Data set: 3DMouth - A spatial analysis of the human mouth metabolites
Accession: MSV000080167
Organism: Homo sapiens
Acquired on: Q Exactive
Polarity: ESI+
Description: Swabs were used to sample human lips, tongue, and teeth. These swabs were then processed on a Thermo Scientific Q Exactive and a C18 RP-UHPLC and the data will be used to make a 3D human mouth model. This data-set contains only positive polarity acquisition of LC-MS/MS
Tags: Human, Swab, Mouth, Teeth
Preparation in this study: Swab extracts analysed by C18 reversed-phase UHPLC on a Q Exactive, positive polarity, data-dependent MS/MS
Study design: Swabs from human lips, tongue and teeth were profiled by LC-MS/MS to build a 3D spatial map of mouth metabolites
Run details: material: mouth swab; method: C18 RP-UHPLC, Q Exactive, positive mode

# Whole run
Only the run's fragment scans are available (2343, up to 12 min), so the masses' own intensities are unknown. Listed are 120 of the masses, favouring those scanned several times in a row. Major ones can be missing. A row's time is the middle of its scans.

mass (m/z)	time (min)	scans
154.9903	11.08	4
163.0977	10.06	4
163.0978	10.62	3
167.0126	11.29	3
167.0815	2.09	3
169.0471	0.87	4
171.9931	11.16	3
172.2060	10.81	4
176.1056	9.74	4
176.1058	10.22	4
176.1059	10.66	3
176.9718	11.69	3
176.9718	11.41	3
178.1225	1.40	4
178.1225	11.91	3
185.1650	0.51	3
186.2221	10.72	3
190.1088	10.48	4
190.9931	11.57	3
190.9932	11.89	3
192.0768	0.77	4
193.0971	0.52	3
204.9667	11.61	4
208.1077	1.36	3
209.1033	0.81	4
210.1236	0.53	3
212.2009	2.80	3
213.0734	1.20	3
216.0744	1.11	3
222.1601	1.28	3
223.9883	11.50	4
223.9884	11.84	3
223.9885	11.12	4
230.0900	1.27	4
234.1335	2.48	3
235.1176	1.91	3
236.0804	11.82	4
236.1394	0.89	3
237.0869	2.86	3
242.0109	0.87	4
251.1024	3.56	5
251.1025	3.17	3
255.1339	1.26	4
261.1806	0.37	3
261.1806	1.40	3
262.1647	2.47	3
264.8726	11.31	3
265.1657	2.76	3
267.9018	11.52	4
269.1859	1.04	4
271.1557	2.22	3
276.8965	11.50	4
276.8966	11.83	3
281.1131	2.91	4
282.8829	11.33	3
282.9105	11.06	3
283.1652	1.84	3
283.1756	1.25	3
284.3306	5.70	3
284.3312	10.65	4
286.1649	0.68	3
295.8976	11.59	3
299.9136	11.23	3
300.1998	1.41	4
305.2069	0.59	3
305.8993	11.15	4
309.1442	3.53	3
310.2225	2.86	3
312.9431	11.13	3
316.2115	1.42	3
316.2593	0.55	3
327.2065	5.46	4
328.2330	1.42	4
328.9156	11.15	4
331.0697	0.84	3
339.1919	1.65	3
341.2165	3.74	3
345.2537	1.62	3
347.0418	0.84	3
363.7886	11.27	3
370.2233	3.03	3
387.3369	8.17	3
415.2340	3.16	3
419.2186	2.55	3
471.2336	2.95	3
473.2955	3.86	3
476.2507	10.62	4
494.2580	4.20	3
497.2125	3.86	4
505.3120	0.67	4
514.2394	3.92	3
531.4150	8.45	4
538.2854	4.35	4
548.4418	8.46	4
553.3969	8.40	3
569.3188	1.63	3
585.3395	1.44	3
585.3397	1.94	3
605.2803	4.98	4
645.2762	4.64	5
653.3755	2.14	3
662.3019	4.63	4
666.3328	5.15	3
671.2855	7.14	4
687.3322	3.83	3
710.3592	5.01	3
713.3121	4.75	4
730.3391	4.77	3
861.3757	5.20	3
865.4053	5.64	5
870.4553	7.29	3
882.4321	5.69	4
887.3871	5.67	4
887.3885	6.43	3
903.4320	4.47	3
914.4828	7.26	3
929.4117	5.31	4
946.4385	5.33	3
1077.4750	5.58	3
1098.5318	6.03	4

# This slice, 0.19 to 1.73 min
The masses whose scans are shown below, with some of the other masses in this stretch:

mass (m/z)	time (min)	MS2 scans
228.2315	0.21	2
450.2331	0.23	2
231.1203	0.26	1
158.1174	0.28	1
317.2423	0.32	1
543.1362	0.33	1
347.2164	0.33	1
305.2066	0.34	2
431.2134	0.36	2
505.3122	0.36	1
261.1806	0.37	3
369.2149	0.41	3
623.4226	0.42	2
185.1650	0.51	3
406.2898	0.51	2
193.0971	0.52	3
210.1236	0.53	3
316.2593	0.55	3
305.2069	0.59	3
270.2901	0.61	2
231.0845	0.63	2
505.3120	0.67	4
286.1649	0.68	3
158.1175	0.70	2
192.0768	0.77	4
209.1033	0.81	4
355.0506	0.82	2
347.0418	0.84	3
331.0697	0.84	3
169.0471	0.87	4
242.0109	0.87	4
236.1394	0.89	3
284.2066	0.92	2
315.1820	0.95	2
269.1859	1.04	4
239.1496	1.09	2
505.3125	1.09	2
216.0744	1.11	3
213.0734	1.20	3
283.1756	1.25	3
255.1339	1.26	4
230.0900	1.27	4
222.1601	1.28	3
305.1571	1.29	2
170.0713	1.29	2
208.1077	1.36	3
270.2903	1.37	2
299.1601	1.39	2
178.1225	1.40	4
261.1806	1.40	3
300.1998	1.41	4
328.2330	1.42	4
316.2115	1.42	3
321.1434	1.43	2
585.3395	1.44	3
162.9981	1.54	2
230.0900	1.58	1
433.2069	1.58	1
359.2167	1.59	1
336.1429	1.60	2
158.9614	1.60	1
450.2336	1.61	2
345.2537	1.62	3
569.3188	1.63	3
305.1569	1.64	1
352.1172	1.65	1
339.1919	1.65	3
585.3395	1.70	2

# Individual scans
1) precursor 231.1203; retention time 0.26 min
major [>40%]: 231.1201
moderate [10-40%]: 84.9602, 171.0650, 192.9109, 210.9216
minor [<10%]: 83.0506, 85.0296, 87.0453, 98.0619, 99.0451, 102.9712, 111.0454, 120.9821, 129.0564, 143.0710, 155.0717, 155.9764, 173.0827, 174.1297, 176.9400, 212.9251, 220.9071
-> Ion formula probably C9H20NaO5+. A better scan would help confirm this. Some main peaks are unassigned, so the spectrum may be mixed.

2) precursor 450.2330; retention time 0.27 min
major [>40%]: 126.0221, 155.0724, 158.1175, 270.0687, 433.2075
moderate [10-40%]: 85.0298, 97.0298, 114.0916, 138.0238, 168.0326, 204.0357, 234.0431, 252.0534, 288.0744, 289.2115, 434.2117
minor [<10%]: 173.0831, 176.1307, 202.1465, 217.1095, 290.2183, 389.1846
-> Ion formula probably C20H36NO10+.

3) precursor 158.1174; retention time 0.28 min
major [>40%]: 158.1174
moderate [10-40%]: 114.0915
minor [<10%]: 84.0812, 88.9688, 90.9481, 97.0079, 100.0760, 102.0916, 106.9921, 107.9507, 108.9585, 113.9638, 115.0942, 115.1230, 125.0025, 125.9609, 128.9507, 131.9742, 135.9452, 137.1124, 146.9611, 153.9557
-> Ion formula C8H16NO2+; adduct and structure open. A better scan would help confirm this.

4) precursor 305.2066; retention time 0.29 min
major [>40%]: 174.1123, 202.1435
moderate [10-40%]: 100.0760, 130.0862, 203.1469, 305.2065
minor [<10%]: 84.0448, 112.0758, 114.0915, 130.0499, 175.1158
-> Ranked ion formulas (unconfirmed): C14H29N2O5+, score 0.62. The first would be C14H28N2O5 as [M+H]+. Under C14H29N2O5+: fragments: 202.1435 C10H20NO3+, 174.1123 C8H16NO3+, 130.0862 C6H12NO2+, 114.0915 C6H12NO+, 112.0758 C6H10NO+, 100.0760 C5H10NO+.

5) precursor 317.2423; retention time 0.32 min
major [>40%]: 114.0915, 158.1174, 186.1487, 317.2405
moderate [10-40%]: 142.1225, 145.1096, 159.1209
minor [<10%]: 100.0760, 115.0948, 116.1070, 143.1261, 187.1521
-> Ranked ion formulas (unconfirmed): C16H33N2O4+, score 0.58. The first would be C16H32N2O4 as [M+H]+. Under C16H33N2O4+: peaks explained: 186.1487 C10H20NO2+, 158.1174 C8H16NO2+, 142.1225 C8H16NO+, 114.0915 C6H12NO+.

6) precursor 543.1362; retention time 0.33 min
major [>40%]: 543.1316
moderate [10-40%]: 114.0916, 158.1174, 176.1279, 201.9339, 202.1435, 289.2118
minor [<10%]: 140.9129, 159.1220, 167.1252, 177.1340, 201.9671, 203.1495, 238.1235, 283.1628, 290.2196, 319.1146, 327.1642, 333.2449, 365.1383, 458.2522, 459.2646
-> Ion formula probably C25H27ClF3N2O4S+.
Fragment ions: 543.1316 = precursor; 202.1435 = C10H20NO3+; 176.1279 = C8H18NO3+; 167.1252 = C8H17F2O+; 158.1174 = C8H16NO2+; 114.0916 = C6H12NO+

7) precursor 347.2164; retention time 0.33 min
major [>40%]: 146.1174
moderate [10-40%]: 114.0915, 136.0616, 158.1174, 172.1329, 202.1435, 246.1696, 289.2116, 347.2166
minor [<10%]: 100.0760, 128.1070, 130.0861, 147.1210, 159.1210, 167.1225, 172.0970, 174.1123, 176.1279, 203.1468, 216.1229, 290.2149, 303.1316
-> Ranked ion formulas (unconfirmed): C16H31N2O6+, score 0.13.

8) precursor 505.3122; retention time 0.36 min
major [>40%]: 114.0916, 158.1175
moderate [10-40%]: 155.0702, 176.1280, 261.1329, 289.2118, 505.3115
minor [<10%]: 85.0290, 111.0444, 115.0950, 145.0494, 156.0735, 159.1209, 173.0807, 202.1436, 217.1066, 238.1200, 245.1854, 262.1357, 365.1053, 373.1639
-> Ion formula probably C24H45N2O9+.
Fragment ions: 505.3115 = precursor; 289.2118 = C14H29N2O4+; 261.1329 = C12H21O6+; 245.1854 = C12H25N2O3+; 202.1436 = C10H20NO3+; 176.1280 = C8H18NO3+; 158.1175 = C8H16NO2+; 114.0916 = C6H12NO+

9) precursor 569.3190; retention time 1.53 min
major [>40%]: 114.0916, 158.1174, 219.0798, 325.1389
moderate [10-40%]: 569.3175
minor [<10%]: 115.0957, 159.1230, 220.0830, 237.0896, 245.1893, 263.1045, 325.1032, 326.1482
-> Ion formula probably C27H45N4O9+.
Fragment ions: 569.3175 = precursor; 158.1174 = C8H16NO2+; 114.0916 = C6H12NO+

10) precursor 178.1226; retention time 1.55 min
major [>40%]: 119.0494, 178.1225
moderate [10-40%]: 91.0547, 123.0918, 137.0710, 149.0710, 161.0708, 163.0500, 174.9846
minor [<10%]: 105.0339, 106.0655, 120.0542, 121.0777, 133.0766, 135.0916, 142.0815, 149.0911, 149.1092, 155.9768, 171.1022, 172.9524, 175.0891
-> Ion formula C11H16NO+; adduct and structure open.

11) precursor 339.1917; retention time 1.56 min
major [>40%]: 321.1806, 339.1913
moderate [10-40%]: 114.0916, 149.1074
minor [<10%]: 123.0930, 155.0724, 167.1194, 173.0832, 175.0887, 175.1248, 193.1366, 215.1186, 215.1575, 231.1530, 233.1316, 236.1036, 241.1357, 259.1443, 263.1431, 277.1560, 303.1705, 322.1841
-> C17H27N2O5+; most likely C17H26N2O5 as [M+H]+. No structure assigned. A better scan would help confirm this.
Fragment ions: 339.1913 = precursor; 321.1806 = C17H25N2O4+ loss of H2O; 303.1705 = C17H23N2O3+ loss of 2 H2O; 277.1560 = C15H21N2O3+ loss of C2H6O2; 259.1443 = C15H19N2O2+; 241.1357 = C15H17N2O+; 175.1248 = C11H15N2+; 167.1194 = C9H15N2O+; 149.1074 = C9H13N2+; 123.0930 = C7H11N2+; 114.0916 = C6H12NO+

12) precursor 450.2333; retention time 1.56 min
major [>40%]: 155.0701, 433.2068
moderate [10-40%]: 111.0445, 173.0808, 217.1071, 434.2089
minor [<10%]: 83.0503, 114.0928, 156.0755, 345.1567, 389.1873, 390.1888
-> Likely 1,4,7,14,17,20-hexaoxacyclohexacosane-8,13,21,26-tetrone, O=C1CCCCC(=O)OCCOCCOC(=O)CCCCC(=O)OCCOCCO1 (C20H32O10, [M+NH4]+). Class: Carboxylic acids and derivatives.
Fragment ions: 433.2068 = C20H33O10+ loss of NH3; 217.1071 = C10H17O5+; 111.0445 = C6H7O2+
Structure candidates for C20H32O10 [M+NH4]+, most likely first: 1,4,7,14,17,20-hexaoxacyclohexacosane-8,13,21,26-tetrone, O=C1CCCCC(=O)OCCOCCOC(=O)CCCCC(=O)OCCOCCO1 (0.74); none of these (0.26)

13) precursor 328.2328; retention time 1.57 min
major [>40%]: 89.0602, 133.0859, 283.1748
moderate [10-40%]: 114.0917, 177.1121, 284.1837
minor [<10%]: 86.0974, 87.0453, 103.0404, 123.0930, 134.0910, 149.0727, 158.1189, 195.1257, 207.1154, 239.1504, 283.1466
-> Tentatively CCOCCOCCOCCOCCOCCOCCO (C14H30O7, [M+NH4]+). Class: Organooxygen compounds.
Fragment ions: 283.1748 = C12H27O7+ loss of C2H7N; 177.1121 = C8H17O4+; 133.0859 = C6H13O3+; 103.0404 = C4H7O3+; 89.0602 = C4H9O2+
Structure candidates for C14H30O7 [M+NH4]+, most likely first: CCOCCOCCOCCOCCOCCOCCO (0.61); none of these (0.39)

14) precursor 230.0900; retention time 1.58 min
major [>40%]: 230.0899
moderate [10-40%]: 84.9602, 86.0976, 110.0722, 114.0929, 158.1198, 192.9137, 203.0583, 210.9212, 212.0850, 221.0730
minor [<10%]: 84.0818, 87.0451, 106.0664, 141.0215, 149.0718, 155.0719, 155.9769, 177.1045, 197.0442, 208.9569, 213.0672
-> Ion formula C10H13N3NaO2+; adduct and structure open. This ion alone may not settle the call.

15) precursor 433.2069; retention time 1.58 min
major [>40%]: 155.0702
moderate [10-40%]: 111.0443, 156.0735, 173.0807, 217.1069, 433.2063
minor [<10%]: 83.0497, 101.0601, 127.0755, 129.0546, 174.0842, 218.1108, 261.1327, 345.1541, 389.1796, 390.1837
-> Tentatively 1,4,7,14,17,20-hexaoxacyclohexacosane-8,13,21,26-tetrone, O=C1CCCCC(=O)OCCOCCOC(=O)CCCCC(=O)OCCOCCO1 (C20H32O10, [M+H]+). Class: Carboxylic acids and derivatives.
Fragment ions: 433.2063 = precursor; 389.1796 = C18H29O9+ loss of C2H4O; 217.1069 = C10H17O5+; 129.0546 = C6H9O3+; 127.0755 = C7H11O2+; 111.0443 = C6H7O2+; 83.0497 = C5H7O+
Structure candidates for C20H32O10 [M+H]+, most likely first: 1,4,7,14,17,20-hexaoxacyclohexacosane-8,13,21,26-tetrone, O=C1CCCCC(=O)OCCOCCOC(=O)CCCCC(=O)OCCOCCO1 (0.67); none of these (0.33)

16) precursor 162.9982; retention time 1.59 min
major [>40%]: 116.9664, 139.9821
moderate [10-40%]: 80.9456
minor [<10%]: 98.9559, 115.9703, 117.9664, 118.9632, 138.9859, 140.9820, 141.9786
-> Reads as inorganic or metal-containing ion.

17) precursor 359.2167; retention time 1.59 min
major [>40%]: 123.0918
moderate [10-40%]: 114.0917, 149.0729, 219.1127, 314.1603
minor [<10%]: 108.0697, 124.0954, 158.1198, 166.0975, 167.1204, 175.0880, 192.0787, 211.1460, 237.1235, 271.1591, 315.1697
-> Losses from the precursor: C2H7N to 314.1603. Low-mass fragments fit 123.0918 C7H11N2+.

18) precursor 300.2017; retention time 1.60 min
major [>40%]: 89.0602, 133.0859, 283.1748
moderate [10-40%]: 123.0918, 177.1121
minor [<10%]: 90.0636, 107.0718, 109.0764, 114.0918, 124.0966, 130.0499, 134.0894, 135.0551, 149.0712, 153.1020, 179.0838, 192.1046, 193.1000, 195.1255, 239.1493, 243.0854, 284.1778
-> Likely Hexaethylene glycol, OCCOCCOCCOCCOCCOCCO (C12H26O7, [M+NH4]+). Class: Organooxygen compounds.
Fragment ions: 283.1748 = C12H27O7+ loss of NH3; 133.0859 = C6H13O3+ (piece *CCOCCOCCO); 107.0718 = C4H11O3+ (piece *OCCOCCO); 89.0602 = C4H9O2+ (piece *CCOCCO)
Structure candidates for C12H26O7 [M+NH4]+, most likely first: Hexaethylene glycol, OCCOCCOCCOCCOCCOCCO (0.83); none of these (0.17)

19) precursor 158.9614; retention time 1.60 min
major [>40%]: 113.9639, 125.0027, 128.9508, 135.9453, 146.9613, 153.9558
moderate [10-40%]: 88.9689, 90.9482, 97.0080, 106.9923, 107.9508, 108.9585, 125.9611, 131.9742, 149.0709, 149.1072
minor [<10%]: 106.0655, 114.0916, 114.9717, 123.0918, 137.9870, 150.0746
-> Reads as salt cluster ion.

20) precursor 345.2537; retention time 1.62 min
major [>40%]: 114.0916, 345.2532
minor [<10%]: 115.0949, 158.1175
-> Ion formula probably C21H33N2O2+.
Fragment ions: 345.2532 = precursor; 114.0916 = C6H12NO+

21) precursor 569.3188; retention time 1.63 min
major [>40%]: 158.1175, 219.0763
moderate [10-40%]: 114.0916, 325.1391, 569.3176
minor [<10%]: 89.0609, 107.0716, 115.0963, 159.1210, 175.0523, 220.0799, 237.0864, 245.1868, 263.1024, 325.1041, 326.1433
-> Ion formula probably C27H45N4O9+.
Fragment ions: 569.3176 = precursor; 325.1391 = C15H21N2O6+; 263.1024 = C13H15N2O4+; 245.1868 = C12H25N2O3+; 237.0864 = C11H13N2O4+; 219.0763 = C11H11N2O3+; 158.1175 = C8H16NO2+; 114.0916 = C6H12NO+

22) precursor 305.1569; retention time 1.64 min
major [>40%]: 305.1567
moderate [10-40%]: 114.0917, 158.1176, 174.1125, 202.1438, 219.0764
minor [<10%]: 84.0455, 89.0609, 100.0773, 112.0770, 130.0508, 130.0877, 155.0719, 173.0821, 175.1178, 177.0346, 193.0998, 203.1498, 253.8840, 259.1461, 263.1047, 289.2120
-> Ion formula C12H26NaO7+; adduct and structure open. This ion alone may not settle the call. Some main peaks are unassigned, so the spectrum may be mixed.

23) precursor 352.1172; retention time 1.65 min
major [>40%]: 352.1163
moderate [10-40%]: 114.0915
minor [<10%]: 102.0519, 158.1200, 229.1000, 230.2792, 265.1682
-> Ranked ion formulas (unconfirmed): C20H18NO5+, score 0.24.

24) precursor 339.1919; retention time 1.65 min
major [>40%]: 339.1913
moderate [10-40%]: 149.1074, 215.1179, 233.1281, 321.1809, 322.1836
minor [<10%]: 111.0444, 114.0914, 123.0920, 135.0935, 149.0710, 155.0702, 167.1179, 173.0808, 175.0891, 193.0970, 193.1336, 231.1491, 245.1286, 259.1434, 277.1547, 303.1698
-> C17H27N2O5+; most likely C17H26N2O5 as [M+H]+. No structure assigned. A better scan would help confirm this.
Fragment ions: 339.1913 = precursor; 321.1809 = C17H25N2O4+ loss of H2O; 303.1698 = C17H23N2O3+ loss of 2 H2O; 277.1547 = C15H21N2O3+ loss of C2H6O2; 259.1434 = C15H19N2O2+; 245.1286 = C14H17N2O2+; 233.1281 = C13H17N2O2+; 231.1491 = C14H19N2O+; 193.1336 = C11H17N2O+; 193.0970 = C10H13N2O2+; 167.1179 = C9H15N2O+; 149.1074 = C9H13N2+; 149.0710 = C8H9N2O+; 123.0920 = C7H11N2+; 114.0914 = C6H12NO+; 111.0444 = C6H7O2+

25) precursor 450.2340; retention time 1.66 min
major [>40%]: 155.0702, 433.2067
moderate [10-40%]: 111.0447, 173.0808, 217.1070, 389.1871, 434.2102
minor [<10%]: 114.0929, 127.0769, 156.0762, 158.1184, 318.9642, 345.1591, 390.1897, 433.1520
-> Likely 1,4,7,14,17,20-hexaoxacyclohexacosane-8,13,21,26-tetrone, O=C1CCCCC(=O)OCCOCCOC(=O)CCCCC(=O)OCCOCCO1 (C20H32O10, [M+NH4]+). Class: Carboxylic acids and derivatives.
Fragment ions: 433.2067 = C20H33O10+ loss of NH3; 217.1070 = C10H17O5+; 111.0447 = C6H7O2+
Structure candidates for C20H32O10 [M+NH4]+, most likely first: 1,4,7,14,17,20-hexaoxacyclohexacosane-8,13,21,26-tetrone, O=C1CCCCC(=O)OCCOCCOC(=O)CCCCC(=O)OCCOCCO1 (0.73); none of these (0.27)

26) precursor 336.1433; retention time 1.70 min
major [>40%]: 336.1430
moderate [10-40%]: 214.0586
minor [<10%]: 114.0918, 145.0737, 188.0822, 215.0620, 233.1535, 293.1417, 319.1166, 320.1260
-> C16H19N5NaO2+; most likely C16H19N5O2 as [M+Na]+. No structure assigned.
Fragment ions: 336.1430 = precursor; 319.1166 = C16H16N4NaO2+ loss of NH3; 214.0586 = C9H9N3NaO2+; 188.0822 = C10H10N3O+; 114.0918 = C6H12NO+

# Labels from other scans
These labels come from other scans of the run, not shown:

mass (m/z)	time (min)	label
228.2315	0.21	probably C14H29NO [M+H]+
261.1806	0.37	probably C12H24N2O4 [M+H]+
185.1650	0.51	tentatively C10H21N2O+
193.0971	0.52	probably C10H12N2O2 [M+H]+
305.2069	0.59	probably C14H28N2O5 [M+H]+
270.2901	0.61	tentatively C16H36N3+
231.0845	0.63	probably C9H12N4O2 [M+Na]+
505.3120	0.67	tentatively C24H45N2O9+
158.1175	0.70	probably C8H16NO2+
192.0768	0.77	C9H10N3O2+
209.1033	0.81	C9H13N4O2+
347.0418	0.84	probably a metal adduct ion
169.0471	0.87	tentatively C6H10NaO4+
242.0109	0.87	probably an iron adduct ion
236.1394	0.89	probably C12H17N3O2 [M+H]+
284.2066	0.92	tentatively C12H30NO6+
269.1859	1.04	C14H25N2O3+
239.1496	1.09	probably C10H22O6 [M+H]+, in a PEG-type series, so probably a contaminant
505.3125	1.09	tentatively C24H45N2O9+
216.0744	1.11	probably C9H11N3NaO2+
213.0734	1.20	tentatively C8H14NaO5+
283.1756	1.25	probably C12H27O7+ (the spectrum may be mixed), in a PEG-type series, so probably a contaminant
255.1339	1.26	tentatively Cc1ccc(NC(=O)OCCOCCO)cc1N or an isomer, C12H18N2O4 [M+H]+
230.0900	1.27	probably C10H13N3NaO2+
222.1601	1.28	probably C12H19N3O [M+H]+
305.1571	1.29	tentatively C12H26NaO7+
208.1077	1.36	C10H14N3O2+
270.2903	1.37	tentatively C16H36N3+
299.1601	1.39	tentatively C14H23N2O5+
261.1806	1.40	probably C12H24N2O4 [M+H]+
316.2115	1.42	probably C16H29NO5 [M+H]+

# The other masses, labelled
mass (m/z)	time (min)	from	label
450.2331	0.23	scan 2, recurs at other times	tentatively C20H36NO10+ (perhaps background, or a peak's tail)
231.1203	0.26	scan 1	tentatively C9H20NaO5+ (the spectrum may be mixed)
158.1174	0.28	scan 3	probably C8H16NO2+
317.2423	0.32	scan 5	unknown
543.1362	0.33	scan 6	tentatively C25H27ClF3N2O4S+
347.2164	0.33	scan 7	unknown
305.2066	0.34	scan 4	unknown
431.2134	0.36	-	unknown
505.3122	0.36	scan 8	tentatively C24H45N2O9+
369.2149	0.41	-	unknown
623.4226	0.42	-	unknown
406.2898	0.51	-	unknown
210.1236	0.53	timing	probably [M+NH4]+ of the molecule that gives 193.0971 (C10H12N2O2)
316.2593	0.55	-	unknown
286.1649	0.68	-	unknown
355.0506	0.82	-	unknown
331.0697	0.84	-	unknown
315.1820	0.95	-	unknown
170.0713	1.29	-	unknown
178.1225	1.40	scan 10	probably C11H16NO+
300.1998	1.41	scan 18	likely Hexaethylene glycol, C12H26O7 [M+NH4]+, usually a lab contaminant
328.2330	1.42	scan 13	tentatively CCOCCOCCOCCOCCOCCOCCO, C14H30O7 [M+NH4]+, usually a lab contaminant
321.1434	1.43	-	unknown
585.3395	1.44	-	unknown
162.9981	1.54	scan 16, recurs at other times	probably an inorganic or metal-containing ion (perhaps background, or a peak's tail)
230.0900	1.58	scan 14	probably C10H13N3NaO2+
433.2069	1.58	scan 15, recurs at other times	tentatively 1,4,7,14,17,20-hexaoxacyclohexacosane-8,13,21,26-tetrone, C20H32O10 [M+H]+, usually a lab contaminant (perhaps background, or a peak's tail)
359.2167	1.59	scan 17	unknown
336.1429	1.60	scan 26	probably C16H19N5O2 [M+Na]+
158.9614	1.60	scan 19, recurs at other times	probably a salt cluster ion (perhaps background, or a peak's tail)
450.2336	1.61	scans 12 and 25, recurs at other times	likely 1,4,7,14,17,20-hexaoxacyclohexacosane-8,13,21,26-tetrone, C20H32O10 [M+NH4]+, usually a lab contaminant (perhaps background, or a peak's tail)
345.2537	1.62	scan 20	tentatively C21H33N2O2+
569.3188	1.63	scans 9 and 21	tentatively C27H45N4O9+
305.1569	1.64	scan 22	probably C12H26NaO7+ (the spectrum may be mixed)
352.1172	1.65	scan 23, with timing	probably [M+K]+ of the molecule that gives 336.1429 (C16H19N5O2)
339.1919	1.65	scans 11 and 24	probably C17H26N2O5 [M+H]+
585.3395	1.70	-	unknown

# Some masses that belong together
- At 0.52 min, 2 masses probably come from one molecule, C10H12N2O2: 193.0971 [M+H]+ and 210.1236 [M+NH4]+.
- At 1.60 min, 2 masses probably come from one molecule, C16H19N5O2: 336.1429 [M+Na]+ and 352.1172 [M+K]+.